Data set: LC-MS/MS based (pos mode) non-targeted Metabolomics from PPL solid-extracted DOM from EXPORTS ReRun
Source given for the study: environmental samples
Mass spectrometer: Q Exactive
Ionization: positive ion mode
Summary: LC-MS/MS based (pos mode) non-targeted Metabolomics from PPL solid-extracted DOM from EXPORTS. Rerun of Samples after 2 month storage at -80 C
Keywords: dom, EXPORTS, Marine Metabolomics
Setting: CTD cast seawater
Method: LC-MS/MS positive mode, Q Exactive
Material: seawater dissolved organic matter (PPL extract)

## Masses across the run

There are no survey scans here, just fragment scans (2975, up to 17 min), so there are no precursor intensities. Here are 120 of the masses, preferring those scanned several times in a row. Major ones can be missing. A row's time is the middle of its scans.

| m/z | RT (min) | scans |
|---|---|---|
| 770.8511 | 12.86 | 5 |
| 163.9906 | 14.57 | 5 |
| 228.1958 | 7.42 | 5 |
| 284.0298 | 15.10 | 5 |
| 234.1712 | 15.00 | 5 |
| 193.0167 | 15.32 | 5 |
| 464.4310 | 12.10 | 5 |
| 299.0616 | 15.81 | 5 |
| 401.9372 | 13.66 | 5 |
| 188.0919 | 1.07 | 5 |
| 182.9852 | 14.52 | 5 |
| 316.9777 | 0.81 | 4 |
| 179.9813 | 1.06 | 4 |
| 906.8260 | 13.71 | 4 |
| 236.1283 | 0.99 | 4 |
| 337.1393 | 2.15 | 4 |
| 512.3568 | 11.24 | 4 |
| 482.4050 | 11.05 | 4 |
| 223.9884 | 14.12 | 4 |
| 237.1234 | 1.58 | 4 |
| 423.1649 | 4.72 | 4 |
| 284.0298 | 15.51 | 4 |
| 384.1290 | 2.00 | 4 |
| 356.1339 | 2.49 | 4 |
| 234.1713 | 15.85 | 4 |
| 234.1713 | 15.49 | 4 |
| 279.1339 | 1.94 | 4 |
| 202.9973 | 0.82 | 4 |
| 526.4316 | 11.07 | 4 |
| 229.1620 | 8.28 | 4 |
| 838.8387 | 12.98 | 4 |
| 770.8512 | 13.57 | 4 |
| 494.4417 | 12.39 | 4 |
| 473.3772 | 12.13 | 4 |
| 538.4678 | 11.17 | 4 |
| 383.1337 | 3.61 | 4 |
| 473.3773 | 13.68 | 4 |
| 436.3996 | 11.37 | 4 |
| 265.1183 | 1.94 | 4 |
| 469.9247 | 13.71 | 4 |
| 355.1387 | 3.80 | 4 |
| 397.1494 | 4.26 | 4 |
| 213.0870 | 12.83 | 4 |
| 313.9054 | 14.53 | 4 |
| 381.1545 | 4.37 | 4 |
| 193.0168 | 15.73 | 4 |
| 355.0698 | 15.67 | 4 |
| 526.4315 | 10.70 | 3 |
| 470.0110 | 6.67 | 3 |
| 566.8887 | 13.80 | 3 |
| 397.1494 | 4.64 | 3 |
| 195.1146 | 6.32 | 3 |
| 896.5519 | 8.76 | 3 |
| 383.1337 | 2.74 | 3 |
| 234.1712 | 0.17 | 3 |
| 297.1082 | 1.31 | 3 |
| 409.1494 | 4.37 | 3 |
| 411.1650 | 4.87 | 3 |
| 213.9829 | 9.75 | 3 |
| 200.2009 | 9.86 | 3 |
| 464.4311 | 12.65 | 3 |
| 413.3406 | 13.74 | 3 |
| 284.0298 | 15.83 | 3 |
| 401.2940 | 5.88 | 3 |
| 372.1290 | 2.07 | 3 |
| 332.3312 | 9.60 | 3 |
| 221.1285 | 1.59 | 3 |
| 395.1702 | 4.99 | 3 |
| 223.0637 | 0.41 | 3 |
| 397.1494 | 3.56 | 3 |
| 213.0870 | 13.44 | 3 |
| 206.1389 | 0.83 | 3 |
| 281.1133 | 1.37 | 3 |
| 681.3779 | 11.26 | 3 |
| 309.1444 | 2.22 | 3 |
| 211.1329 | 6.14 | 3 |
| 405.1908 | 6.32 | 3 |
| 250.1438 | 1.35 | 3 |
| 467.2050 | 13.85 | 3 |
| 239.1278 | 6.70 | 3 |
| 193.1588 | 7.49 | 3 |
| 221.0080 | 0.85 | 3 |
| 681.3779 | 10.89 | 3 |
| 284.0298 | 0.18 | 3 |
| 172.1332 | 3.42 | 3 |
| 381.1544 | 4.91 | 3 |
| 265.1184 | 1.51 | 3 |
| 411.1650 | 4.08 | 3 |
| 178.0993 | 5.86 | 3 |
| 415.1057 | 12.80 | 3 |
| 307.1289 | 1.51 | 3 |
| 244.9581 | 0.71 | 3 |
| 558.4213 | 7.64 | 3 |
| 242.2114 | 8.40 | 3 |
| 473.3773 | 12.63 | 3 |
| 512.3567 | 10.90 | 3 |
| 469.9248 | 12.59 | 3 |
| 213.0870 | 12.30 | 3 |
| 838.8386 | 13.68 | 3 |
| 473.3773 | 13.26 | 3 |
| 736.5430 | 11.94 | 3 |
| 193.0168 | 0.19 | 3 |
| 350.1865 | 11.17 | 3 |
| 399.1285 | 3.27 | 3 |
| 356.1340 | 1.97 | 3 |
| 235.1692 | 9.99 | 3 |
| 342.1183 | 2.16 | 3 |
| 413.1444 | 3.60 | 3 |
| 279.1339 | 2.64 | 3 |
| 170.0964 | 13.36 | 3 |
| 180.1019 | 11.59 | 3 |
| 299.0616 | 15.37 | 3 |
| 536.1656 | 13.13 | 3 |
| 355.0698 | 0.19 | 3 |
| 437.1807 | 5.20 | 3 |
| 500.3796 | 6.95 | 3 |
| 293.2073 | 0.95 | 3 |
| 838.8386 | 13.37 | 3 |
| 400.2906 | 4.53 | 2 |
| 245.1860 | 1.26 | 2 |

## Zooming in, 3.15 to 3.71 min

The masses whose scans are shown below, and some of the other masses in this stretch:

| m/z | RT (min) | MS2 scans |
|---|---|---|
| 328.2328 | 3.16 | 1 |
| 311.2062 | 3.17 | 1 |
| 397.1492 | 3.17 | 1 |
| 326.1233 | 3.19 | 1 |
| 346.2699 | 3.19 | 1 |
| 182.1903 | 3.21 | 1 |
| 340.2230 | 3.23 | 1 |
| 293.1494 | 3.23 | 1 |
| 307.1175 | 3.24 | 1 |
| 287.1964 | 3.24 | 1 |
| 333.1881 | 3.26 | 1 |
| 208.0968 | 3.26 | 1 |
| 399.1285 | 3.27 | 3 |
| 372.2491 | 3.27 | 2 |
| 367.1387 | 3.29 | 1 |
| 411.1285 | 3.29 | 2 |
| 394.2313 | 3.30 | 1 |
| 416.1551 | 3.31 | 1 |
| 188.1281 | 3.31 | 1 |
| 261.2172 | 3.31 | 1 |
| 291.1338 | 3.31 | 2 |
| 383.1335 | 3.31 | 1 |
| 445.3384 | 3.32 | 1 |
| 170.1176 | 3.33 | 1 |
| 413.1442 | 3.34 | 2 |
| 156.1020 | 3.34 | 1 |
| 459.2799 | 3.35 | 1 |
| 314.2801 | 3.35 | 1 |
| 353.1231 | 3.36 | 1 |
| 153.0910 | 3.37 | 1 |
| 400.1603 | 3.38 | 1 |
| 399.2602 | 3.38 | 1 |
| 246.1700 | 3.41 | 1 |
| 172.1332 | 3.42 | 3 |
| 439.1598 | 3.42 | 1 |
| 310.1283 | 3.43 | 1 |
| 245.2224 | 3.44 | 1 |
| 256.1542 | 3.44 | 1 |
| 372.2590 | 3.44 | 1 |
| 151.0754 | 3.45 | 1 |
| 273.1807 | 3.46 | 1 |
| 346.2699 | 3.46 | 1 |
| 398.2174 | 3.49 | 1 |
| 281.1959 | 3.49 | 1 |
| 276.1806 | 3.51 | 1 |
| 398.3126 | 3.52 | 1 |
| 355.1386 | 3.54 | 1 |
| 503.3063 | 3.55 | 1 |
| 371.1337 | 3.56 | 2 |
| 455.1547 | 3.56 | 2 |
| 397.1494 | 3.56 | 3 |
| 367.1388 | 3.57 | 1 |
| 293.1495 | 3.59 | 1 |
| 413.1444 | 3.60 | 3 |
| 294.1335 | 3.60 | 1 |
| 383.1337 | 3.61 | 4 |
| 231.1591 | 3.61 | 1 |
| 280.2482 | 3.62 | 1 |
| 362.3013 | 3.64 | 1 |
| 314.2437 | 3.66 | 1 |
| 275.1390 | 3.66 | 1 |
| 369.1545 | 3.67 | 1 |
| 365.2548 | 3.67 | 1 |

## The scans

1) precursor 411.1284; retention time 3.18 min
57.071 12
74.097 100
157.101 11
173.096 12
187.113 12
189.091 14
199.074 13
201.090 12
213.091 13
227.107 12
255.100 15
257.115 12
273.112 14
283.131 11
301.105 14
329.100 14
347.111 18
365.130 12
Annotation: Ion formula C19H23O10+; adduct and structure open. This scan alone may not settle the call.

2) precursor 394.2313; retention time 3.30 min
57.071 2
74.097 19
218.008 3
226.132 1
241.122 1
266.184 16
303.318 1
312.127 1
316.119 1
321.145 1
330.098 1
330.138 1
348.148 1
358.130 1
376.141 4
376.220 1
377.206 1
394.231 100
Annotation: Tentative composition C18H33N3NaO5+. Confidence 0.53.
Peaks:
- 57.071 C4H9+
- 74.097 C4H12N+
- 377.206 C18H30N2NaO5+
- 394.231 C18H33N3NaO5+ (precursor)

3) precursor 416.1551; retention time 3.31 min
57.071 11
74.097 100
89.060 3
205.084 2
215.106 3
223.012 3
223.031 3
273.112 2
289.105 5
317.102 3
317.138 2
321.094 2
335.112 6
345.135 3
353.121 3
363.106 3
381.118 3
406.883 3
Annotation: Tentative composition C18H26NO10+. Another ion of the same compound would help confirm this. Confidence 0.87.
Peaks:
- 57.071 C4H9+

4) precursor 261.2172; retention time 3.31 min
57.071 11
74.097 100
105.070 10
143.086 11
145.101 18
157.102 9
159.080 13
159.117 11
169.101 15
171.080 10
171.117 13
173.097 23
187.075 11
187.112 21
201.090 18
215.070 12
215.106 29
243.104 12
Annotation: Low-mass fragments fit 74.097 C4H12N+.

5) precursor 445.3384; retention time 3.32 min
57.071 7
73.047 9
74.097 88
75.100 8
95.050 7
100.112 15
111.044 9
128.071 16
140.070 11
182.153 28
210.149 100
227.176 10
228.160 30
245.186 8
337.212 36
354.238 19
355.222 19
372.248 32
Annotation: Low-mass fragments fit 128.071 C6H10NO2+, 111.044 C6H7O2+, 100.112 C6H14N+, 95.050 C6H7O+, 74.097 C4H12N+.

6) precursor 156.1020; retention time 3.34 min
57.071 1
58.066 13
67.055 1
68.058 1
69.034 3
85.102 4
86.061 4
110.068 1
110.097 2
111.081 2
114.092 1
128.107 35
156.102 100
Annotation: C8H14NO2+; most likely C8H13NO2 as [M+H]+. No structure assigned. Confidence 0.89.
Peaks:
- 58.066 C3H8N+
- 69.034 C4H5O+
- 85.102 C6H13+
- 86.061 C4H8NO+
- 110.097 C7H12N+
- 111.081 C7H11O+
- 128.107 C7H14NO+
- 156.102 C8H14NO2+ (precursor)
Chance of each structure for C8H13NO2 [M+H]+:
- 0.12 3,3,4,4-tetramethylpyrrolidine-2,5-dione, CC1(C)C(=O)NC(=O)C1(C)C
- 0.03 3-methyl-4-propan-2-ylpyrrolidine-2,5-dione, CC(C)C1C(=O)NC(=O)C1C
- 0.85 something else

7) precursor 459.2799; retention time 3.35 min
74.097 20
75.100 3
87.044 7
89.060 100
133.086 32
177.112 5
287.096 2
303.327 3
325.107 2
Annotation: Likely decaethylene glycol, OCCOCCOCCOCCOCCOCCOCCOCCOCCOCCO (C20H42O11, [M+H]+). Confidence 0.89. Class: Organooxygen compounds.
Peaks:
- 87.044 C4H7O2+
- 89.060 C4H9O2+ from *CCOCCO
- 133.086 C6H13O3+ from *CCOCCOCCO
Chance of each structure for C20H42O11 [M+H]+:
- 0.89 decaethylene glycol, OCCOCCOCCOCCOCCOCCOCCOCCOCCOCCO
- 0.11 something else

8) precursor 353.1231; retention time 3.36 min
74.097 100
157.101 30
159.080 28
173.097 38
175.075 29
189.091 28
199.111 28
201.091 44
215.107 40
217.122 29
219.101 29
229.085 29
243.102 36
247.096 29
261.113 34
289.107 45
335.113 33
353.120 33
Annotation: C17H21O8+; most likely C17H20O8 as [M+H]+. No structure assigned. Confidence 0.86.
Peaks:
- 159.080 C11H11O+
- 173.097 C12H13O+
- 175.075 C11H11O2+
- 189.091 C12H13O2+
- 201.091 C13H13O2+
- 215.107 C14H15O2+
- 243.102 C15H15O3+
- 261.113 C15H17O4+
- 289.107 C16H17O5+
- 335.113 C17H19O7+
- 353.120 C17H21O8+ (precursor)

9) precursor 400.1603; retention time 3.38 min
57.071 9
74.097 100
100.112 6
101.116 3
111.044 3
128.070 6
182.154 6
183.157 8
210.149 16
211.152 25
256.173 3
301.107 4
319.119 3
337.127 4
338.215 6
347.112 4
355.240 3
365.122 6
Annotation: Tentative composition C18H26NO9+. This scan alone may not settle the call. Confidence 0.71.
Peaks:
- 57.071 C4H9+
- 74.097 C4H12N+
- 100.112 C6H14N+
- 128.070 C6H10NO2+
- 182.154 C11H20NO+
- 210.149 C12H20NO2+

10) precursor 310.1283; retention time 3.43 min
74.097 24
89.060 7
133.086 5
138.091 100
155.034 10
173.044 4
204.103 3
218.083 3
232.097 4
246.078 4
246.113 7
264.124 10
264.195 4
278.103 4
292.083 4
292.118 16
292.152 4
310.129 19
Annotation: Ion formula C15H20NO6+; adduct and structure open. Confidence 0.99.
Peaks:
- 74.097 C4H12N+
- 89.060 C4H9O2+
- 133.086 C6H13O3+
- 138.091 C8H12NO+
- 155.034 C7H7O4+
- 173.044 C7H9O5+
- 246.113 C14H16NO3+
- 264.124 C14H18NO4+
- 292.118 C15H18NO5+
- 310.129 C15H20NO6+ (precursor)

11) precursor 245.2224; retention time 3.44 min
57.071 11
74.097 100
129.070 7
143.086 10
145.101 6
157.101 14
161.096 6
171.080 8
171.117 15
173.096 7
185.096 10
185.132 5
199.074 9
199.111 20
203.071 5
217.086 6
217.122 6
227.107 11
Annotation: Tentative composition C13H29N2O2+. This scan alone may not settle the call. Confidence 0.80.
Peaks:
- 57.071 C4H9+
- 74.097 C4H12N+

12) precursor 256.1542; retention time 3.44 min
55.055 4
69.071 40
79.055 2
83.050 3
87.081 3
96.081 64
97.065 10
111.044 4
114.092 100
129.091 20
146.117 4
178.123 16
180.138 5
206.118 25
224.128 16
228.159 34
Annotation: Ion formula C13H22NO4+; adduct and structure open. Confidence 1.00. Class: Fatty Acyls.
Peaks:
- 55.055 C4H7+
- 69.071 C5H9+
- 96.081 C6H10N+
- 97.065 C6H9O+
- 114.092 C6H12NO+
- 129.091 C7H13O2+
- 146.117 C7H16NO2+
- 178.123 C11H16NO+
- 180.138 C11H18NO+
- 206.118 C12H16NO2+
- 224.128 C12H18NO3+
- 228.159 C12H22NO3+

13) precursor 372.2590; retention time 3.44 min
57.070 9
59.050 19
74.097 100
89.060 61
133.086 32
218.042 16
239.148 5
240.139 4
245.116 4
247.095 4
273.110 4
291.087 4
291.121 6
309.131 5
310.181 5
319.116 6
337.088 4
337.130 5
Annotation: Low-mass fragments fit 133.086 C6H13O3+, 89.060 C4H9O2+, 74.097 C4H12N+, 59.050 C3H7O+, 57.070 C4H9+. Often a marker: 133.086 (polyethylene glycol unit), 89.060 (polyethylene glycol unit); isomers are possible.

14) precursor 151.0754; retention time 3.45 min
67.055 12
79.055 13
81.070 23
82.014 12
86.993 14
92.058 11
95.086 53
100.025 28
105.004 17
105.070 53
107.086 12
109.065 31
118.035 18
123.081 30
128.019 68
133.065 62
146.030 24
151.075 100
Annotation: Ion formula C9H11O2+; adduct and structure open. Confidence 1.00.
Peaks:
- 67.055 C5H7+
- 79.055 C6H7+
- 81.070 C6H9+
- 95.086 C7H11+
- 105.070 C8H9+
- 107.086 C8H11+
- 109.065 C7H9O+
- 123.081 C8H11O+
- 133.065 C9H9O+
- 151.075 C9H11O2+ (precursor)

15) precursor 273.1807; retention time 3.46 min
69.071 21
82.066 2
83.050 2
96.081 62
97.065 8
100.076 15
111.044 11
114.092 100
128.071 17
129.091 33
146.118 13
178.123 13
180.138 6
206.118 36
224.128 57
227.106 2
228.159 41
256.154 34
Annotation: C13H25N2O4+; most likely C13H24N2O4 as [M+H]+. No structure assigned. Confidence 0.97. Class: Fatty Acyls.
Peaks:
- 69.071 C5H9+
- 96.081 C6H10N+
- 97.065 C6H9O+
- 100.076 C5H10NO+
- 111.044 C6H7O2+
- 114.092 C6H12NO+
- 128.071 C6H10NO2+
- 129.091 C7H13O2+
- 146.118 C7H16NO2+
- 178.123 C11H16NO+
- 180.138 C11H18NO+
- 206.118 C12H16NO2+
- 224.128 C12H18NO3+
- 228.159 C12H22NO3+
- 256.154 C13H22NO4+
Chance of each structure for C13H24N2O4 [M+H]+:
- 0.19 COC(=O)CCCCCNC(=O)CCCCC(N)=O (in silico)
- 0.81 something else

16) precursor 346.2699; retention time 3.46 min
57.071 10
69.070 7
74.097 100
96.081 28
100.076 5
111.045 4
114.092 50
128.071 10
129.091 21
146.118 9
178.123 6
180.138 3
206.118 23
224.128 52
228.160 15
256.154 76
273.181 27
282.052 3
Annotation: Tentative composition C17H36N3O4+. This scan alone may not settle the call. Confidence 0.82.
Peaks:
- 57.071 C4H9+
- 69.070 C5H9+
- 74.097 C4H12N+
- 96.081 C6H10N+
- 100.076 C5H10NO+
- 114.092 C6H12NO+
- 128.071 C6H10NO2+
- 129.091 C7H13O2+
- 146.118 C7H16NO2+
- 178.123 C11H16NO+
- 228.160 C12H22NO3+

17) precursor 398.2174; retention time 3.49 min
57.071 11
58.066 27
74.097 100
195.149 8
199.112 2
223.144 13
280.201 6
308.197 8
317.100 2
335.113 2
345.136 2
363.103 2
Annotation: Tentative composition C20H32NO7+. Confidence 0.84.
Peaks:
- 57.071 C4H9+
- 58.066 C3H8N+
- 74.097 C4H12N+

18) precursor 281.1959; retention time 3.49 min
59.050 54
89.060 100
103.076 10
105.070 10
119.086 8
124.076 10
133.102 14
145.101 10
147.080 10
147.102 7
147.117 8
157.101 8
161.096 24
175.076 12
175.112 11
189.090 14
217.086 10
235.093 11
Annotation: C13H29O6+; most likely C13H28O6 as [M+H]+. No structure assigned. Confidence 0.96.
Peaks:
- 59.050 C3H7O+
- 89.060 C4H9O2+
- 103.076 C5H11O2+
- 105.070 C8H9+
- 119.086 C9H11+
- 133.102 C10H13+
- 145.101 C11H13+
- 147.080 C10H11O+
- 147.102 C7H15O3+
- 147.117 C11H15+

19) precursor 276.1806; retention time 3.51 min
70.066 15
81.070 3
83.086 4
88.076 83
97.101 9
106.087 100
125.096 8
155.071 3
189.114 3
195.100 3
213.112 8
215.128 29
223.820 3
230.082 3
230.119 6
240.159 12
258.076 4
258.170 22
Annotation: C13H26NO5+; most likely C13H25NO5 as [M+H]+. No structure assigned. Confidence 0.97.
Peaks:
- 70.066 C4H8N+
- 83.086 C6H11+
- 88.076 C4H10NO+
- 97.101 C7H13+
- 106.087 C4H12NO2+
- 125.096 C8H13O+
- 215.128 C11H19O4+
- 258.170 C13H24NO4+
Chance of each structure for C13H25NO5 [M+H]+:
- 0.19 O=C(O)CCCCCCCC(=O)OCCNCCO (in silico)
- 0.05 O=C(O)CCCCCCCC(=O)N(CCO)CCO (in silico)
- 0.76 something else

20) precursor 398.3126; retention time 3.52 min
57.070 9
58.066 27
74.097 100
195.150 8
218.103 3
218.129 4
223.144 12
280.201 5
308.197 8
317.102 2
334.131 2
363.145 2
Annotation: Low-mass fragments fit 74.097 C4H12N+, 57.070 C4H9+.

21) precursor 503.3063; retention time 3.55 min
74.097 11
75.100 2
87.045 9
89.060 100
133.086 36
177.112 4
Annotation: C22H46O12, seen as [M+H]+. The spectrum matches undecaethylene glycol, C(COCCOCCOCCOCCOCCOCCOCCO)OCCOCCOCCO (MSI level 2). Class: Organooxygen compounds.
Peaks:
- 87.045 C4H7O2+
- 89.060 C4H9O2+ from *CCOCCO
- 133.086 C6H13O3+ from *CCOCCOCCO
- 177.112 C8H17O4+ from *CCOCCOCCOCCO

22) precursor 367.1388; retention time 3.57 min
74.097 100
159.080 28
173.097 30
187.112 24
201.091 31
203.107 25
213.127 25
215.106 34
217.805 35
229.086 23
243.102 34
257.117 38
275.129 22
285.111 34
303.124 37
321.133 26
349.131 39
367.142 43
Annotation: C18H23O8+; most likely C18H22O8 as [M+H]+. No structure assigned. Confidence 0.93.
Peaks:
- 159.080 C11H11O+
- 173.097 C12H13O+
- 187.112 C13H15O+
- 203.107 C13H15O2+
- 213.127 C15H17O+
- 215.106 C14H15O2+
- 229.086 C14H13O3+
- 243.102 C15H15O3+
- 257.117 C16H17O3+
- 275.129 C16H19O4+
- 303.124 C17H19O5+
- 367.142 C18H23O8+ (precursor)

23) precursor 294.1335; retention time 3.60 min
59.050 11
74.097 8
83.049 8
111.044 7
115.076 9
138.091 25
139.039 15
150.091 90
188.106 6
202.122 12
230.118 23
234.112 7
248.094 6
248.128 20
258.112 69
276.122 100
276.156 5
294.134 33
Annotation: C15H20NO5+; most likely C15H19NO5 as [M+H]+. No structure assigned. Confidence 0.81.
Peaks:
- 59.050 C3H7O+
- 74.097 C4H12N+
- 83.049 C5H7O+
- 111.044 C6H7O2+
- 115.076 C6H11O2+
- 138.091 C8H12NO+
- 139.039 C7H7O3+
- 150.091 C9H12NO+
- 202.122 C13H16NO+
- 230.118 C14H16NO2+
- 234.112 C13H16NO3+
- 258.112 C15H16NO3+
- 294.134 C15H20NO5+ (precursor)

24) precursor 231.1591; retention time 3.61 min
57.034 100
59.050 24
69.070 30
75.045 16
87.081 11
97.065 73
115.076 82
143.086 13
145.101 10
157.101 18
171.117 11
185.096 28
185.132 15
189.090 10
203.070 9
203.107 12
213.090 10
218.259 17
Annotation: Ion formula C12H23O4+; adduct and structure open. Confidence 0.99.
Peaks:
- 57.034 C3H5O+
- 59.050 C3H7O+
- 69.070 C5H9+
- 75.045 C3H7O2+
- 87.081 C5H11O+
- 97.065 C6H9O+
- 115.076 C6H11O2+
- 143.086 C11H11+
- 145.101 C11H13+

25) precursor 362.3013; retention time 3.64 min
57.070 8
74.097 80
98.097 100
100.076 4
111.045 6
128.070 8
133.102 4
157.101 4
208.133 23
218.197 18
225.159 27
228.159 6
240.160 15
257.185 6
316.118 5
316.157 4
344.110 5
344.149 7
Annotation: Low-mass fragments fit 111.045 C6H7O2+, 98.097 C6H12N+, 74.097 C4H12N+, 57.070 C4H9+. Tentative formulas, best first: C18H40N3O4+, score 0.26.

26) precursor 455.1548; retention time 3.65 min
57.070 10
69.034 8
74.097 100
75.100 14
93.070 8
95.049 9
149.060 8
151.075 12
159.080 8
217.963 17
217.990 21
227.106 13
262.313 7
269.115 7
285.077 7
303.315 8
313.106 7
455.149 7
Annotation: Low-mass fragments fit 95.049 C6H7O+, 93.070 C7H9+, 74.097 C4H12N+, 69.034 C4H5O+, 57.070 C4H9+.

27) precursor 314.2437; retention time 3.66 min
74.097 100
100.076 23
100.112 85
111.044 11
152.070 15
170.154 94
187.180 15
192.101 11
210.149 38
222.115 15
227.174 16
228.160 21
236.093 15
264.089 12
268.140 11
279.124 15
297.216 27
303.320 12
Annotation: C16H32N3O3+; most likely C16H31N3O3 as [M+H]+. No structure assigned. Confidence 0.85.
Peaks:
- 74.097 C4H12N+
- 100.076 C5H10NO+
- 100.112 C6H14N+
- 111.044 C6H7O2+
- 152.070 C8H10NO2+
- 170.154 C10H20NO+
- 187.180 C10H23N2O+
- 210.149 C12H20NO2+
- 228.160 C12H22NO3+

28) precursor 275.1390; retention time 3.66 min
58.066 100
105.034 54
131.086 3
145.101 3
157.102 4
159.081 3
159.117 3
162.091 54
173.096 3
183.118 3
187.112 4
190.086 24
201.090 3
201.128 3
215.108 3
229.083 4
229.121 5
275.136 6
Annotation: Tentative composition C15H19N2O3+. Another ion of the same compound would help confirm this. Confidence 0.62.
Peaks:
- 58.066 C3H8N+
- 105.034 C7H5O+
- 162.091 C10H12NO+
- 190.086 C11H12NO2+

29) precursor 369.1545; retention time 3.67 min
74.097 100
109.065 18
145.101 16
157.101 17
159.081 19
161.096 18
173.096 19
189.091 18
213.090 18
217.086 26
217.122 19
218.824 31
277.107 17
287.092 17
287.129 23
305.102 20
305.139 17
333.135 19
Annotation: C18H25O8+; most likely C18H24O8 as [M+H]+. No structure assigned. Confidence 0.82.
Peaks:
- 109.065 C7H9O+
- 145.101 C11H13+
- 157.101 C12H13+
- 159.081 C11H11O+
- 161.096 C11H13O+
- 173.096 C12H13O+
- 189.091 C12H13O2+
- 217.086 C13H13O3+
- 277.107 C15H17O5+
- 287.092 C16H15O5+
- 287.129 C17H19O4+
- 305.102 C16H17O6+
- 305.139 C17H21O5+
- 333.135 C18H21O6+

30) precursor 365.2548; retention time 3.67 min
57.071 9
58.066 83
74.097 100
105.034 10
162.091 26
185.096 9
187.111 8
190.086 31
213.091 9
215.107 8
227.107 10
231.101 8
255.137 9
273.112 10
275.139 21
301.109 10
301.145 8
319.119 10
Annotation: Low-mass fragments fit 74.097 C4H12N+.

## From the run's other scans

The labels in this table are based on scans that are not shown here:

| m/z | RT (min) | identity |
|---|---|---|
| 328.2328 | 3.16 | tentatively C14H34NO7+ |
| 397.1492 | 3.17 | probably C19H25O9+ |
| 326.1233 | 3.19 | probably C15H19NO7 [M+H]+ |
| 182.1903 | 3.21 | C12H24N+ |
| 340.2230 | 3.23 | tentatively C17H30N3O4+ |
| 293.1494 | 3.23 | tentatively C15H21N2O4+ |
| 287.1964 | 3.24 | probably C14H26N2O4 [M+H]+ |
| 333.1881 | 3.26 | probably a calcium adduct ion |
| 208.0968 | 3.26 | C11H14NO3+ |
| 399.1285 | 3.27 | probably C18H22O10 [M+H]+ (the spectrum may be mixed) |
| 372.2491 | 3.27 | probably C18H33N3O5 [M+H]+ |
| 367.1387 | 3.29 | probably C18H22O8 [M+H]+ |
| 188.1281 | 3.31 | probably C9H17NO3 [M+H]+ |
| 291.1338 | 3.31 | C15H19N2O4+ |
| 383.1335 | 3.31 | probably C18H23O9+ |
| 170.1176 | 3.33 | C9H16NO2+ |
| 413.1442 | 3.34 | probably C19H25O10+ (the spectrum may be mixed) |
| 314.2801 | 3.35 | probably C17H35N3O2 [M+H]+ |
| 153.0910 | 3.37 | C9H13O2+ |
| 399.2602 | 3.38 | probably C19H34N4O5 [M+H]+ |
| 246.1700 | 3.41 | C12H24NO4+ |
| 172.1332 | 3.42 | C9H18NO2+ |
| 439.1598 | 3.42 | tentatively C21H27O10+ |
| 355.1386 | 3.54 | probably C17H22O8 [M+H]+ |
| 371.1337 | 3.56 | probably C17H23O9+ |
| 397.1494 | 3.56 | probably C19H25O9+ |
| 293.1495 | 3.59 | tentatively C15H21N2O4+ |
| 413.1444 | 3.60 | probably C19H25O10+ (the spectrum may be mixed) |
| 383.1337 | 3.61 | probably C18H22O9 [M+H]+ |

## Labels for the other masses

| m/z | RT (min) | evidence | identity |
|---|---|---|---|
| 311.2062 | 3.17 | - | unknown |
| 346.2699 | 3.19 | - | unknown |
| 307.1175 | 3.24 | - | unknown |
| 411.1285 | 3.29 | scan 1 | probably C19H23O10+ |
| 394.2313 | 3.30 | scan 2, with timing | probably [M+Na]+ of the molecule that gives 372.2491 (C18H33N3O5) |
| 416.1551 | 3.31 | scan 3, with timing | probably [M+NH4]+ of the molecule that gives 399.1285 (C18H22O10) |
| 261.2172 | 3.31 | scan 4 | unknown |
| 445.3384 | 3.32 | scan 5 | unknown |
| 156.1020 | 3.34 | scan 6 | probably C8H13NO2 [M+H]+ |
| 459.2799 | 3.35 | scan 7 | likely decaethylene glycol, C20H42O11 [M+H]+, usually a lab contaminant |
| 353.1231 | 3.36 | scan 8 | probably C17H20O8 [M+H]+ |
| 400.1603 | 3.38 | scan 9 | tentatively C18H26NO9+ |
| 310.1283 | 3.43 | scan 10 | C15H20NO6+ |
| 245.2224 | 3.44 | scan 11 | tentatively C13H29N2O2+ |
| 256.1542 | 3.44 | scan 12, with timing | probably [M+H-NH3]+ of the molecule that gives 273.1807 (C13H24N2O4) |
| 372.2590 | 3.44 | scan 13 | unknown |
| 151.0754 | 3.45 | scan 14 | C9H11O2+ |
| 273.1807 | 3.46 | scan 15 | probably C13H24N2O4 [M+H]+ |
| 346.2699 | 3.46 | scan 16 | tentatively C17H36N3O4+ |
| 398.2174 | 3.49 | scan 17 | tentatively C20H32NO7+ |
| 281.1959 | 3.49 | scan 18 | probably C13H28O6 [M+H]+ |
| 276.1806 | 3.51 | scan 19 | probably C13H25NO5 [M+H]+ |
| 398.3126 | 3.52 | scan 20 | unknown |
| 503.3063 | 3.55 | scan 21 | putatively undecaethylene glycol, C22H46O12 [M+H]+, usually a lab contaminant |
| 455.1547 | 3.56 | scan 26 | unknown |
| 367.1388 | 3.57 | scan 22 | probably C18H22O8 [M+H]+ |
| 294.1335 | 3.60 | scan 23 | probably C15H19NO5 [M+H]+ |
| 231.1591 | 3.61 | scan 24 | C12H23O4+ |
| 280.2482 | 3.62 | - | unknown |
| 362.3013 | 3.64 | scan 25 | unknown |
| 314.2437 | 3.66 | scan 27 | probably C16H31N3O3 [M+H]+ |
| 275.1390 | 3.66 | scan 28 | tentatively C15H19N2O3+ |
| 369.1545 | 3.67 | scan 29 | probably C18H24O8 [M+H]+ |
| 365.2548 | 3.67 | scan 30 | unknown |

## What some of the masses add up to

- At 3.27 min, 2 masses probably come from one molecule, C18H22O10: 399.1285 [M+H]+ and 416.1551 [M+NH4]+.
- At 3.27 min, 2 masses probably come from one molecule, C18H33N3O5: 372.2491 [M+H]+ and 394.2313 [M+Na]+.
- At 3.46 min, 2 masses probably come from one molecule, C13H24N2O4: 273.1807 [M+H]+ and 256.1542 [M+H-NH3]+.